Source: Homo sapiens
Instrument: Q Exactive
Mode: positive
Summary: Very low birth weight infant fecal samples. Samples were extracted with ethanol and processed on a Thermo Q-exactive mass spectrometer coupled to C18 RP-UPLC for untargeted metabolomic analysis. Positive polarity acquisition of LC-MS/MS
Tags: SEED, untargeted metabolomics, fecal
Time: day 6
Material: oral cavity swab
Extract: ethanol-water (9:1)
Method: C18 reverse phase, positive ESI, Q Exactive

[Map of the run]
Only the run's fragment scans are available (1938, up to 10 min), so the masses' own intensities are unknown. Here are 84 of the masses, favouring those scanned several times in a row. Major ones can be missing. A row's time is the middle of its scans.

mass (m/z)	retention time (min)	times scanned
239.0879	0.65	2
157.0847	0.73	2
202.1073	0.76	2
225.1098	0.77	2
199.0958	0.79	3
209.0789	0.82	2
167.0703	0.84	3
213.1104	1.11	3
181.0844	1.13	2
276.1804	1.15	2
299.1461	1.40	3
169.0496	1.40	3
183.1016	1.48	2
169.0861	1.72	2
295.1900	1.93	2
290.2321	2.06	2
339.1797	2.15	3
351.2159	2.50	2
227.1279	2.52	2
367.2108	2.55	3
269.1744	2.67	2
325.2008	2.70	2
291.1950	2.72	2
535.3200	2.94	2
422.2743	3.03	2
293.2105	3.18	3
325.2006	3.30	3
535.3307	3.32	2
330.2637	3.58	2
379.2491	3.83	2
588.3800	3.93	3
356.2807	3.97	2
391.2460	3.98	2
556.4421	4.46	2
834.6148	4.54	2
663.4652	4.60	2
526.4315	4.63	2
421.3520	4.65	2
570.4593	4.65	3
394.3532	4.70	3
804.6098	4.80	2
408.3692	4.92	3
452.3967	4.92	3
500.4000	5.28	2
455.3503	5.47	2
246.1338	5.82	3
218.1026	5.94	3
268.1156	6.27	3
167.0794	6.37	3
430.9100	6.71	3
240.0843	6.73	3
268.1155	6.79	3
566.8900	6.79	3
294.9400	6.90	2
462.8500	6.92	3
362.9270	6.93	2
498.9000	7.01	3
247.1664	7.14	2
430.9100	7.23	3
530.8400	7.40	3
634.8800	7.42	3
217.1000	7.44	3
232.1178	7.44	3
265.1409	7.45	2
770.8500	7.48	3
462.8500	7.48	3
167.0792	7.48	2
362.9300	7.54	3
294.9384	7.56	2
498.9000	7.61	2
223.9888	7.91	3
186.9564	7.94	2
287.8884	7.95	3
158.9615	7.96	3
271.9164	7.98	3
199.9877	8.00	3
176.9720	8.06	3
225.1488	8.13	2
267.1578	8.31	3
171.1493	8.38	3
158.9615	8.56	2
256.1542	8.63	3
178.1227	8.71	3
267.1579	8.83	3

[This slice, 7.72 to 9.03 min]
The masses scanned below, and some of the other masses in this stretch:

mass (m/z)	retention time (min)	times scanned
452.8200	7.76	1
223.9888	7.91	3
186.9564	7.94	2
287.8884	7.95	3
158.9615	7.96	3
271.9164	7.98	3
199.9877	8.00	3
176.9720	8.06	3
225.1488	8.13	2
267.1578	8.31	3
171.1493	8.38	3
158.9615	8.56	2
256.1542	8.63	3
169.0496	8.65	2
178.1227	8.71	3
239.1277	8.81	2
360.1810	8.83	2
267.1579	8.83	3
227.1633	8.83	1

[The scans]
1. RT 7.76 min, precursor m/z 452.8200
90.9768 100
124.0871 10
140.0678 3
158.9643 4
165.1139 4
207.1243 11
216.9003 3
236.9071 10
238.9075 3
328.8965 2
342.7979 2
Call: Likely inorganic or metal-containing ion.

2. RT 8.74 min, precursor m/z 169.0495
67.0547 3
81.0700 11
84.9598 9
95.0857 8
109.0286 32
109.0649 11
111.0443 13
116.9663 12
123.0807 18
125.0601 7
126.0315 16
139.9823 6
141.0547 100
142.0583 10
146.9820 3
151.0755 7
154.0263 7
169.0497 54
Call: C8H9O4+; most likely C8H8O4 as [M+H]+. No structure assigned.
Peak formulas, by exact mass:
- 81.0700 C6H9+
- 109.0286 C6H5O2+
- 111.0443 C6H7O2+
- 125.0601 C7H9O2+
- 126.0315 C6H6O3+•
- 141.0547 C7H9O3+
- 169.0497 C8H9O4+ precursor
Ranked candidates for C8H8O4 [M+H]+:
- 2,6-Dimethoxyquinone, COC1=CC(=O)C=C(OC)C1=O, p=0.18
- 2,5-Dimethoxy-1,4-benzoquinone, COC1=CC(=O)C(OC)=CC1=O, p=0.14
- 4,5-dimethoxycyclohexa-3,5-diene-1,2-dione, COC1=CC(=O)C(=O)C=C1OC, p=0.05
- 3,5-dimethoxycyclohexa-3,5-diene-1,2-dione, COC1=CC(=O)C(=O)C(OC)=C1, p=0.04
- other, p=0.59

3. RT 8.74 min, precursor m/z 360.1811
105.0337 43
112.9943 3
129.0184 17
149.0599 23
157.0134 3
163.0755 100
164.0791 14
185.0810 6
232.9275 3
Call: C20H26NO5+; most likely C20H22O5 as [M+NH4]+. No structure assigned. Class: Benzene and substituted derivatives.
Peak formulas, by exact mass:
- 105.0337 C7H5O+
- 129.0184 C5H5O4+
- 149.0599 C9H9O2+
- 163.0755 C10H11O2+
- 185.0810 C9H13O4+

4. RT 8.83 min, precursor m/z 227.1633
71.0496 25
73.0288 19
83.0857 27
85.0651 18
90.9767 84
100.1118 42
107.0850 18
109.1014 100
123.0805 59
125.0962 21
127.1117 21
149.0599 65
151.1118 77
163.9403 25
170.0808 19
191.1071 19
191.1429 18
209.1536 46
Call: C13H23O3+; most likely C13H22O3 as [M+H]+. No structure assigned.
Peak formulas, by exact mass:
- 71.0496 C4H7O+
- 73.0288 C3H5O2+
- 83.0857 C6H11+
- 85.0651 C5H9O+
- 107.0850 C8H11+
- 109.1014 C8H13+
- 127.1117 C8H15O+
- 151.1118 C10H15O+
- 191.1429 C13H19O+
- 209.1536 C13H21O2+

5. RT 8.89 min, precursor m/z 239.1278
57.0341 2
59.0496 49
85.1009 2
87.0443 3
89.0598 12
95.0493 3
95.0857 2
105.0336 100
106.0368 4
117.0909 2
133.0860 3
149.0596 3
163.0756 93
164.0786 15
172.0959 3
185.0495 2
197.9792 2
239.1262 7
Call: C13H19O4+; most likely C13H18O4 as [M+H]+. No structure assigned.
Peak formulas, by exact mass:
- 59.0496 C3H7O+
- 89.0598 C4H9O2+
- 105.0336 C7H5O+
- 163.0756 C10H11O2+
- 239.1262 C13H19O4+ precursor
Ranked candidates for C13H18O4 [M+H]+:
- 2-[2-(2-methoxyethoxy)ethoxy]-1-phenylethanone, COCCOCCOCC(=O)c1ccccc1, p=0.14
- 1-(2-hydroxypropoxy)propan-2-yl benzoate, CC(O)COCC(C)OC(=O)c1ccccc1, p=0.09
- other, p=0.77

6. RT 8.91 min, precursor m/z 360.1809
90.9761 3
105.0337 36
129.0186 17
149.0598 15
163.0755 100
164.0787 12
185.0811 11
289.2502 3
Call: C20H26NO5+; most likely C20H22O5 as [M+NH4]+. No structure assigned.
Peak formulas, by exact mass:
- 105.0337 C7H5O+
- 129.0186 C5H5O4+
- 149.0598 C9H9O2+
- 163.0755 C10H11O2+
- 185.0811 C9H13O4+

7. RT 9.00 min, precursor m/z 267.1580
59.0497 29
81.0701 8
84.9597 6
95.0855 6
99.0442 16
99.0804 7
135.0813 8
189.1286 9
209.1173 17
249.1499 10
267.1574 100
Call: Tentative composition C15H23O4+.
Peak formulas, by exact mass:
- 59.0497 C3H7O+
- 81.0701 C6H9+
- 95.0855 C7H11+
- 99.0442 C5H7O2+
- 99.0804 C6H11O+
- 189.1286 C13H17O+
- 209.1173 C12H17O3+
- 249.1499 C15H21O3+
- 267.1574 C15H23O4+ precursor

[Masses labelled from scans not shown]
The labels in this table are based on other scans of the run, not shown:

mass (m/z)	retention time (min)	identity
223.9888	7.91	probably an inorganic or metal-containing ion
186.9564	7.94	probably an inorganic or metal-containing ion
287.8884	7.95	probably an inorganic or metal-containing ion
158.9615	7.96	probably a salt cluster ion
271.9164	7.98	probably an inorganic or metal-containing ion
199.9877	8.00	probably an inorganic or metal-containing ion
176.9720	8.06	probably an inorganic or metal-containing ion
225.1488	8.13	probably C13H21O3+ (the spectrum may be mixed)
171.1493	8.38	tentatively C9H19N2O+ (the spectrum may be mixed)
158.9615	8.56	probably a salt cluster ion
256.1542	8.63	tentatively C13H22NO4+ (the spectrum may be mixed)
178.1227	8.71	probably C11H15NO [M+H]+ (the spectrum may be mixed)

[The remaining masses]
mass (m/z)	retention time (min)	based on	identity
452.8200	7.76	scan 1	probably an inorganic or metal-containing ion
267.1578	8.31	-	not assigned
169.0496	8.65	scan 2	probably C8H8O4 [M+H]+
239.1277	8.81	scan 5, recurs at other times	probably C13H18O4 [M+H]+ (perhaps background, or a peak's tail)
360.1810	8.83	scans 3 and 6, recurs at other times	probably C20H22O5 [M+NH4]+ (perhaps background, or a peak's tail)
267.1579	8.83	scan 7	tentatively C15H23O4+
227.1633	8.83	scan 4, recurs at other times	probably C13H22O3 [M+H]+ (perhaps background, or a peak's tail)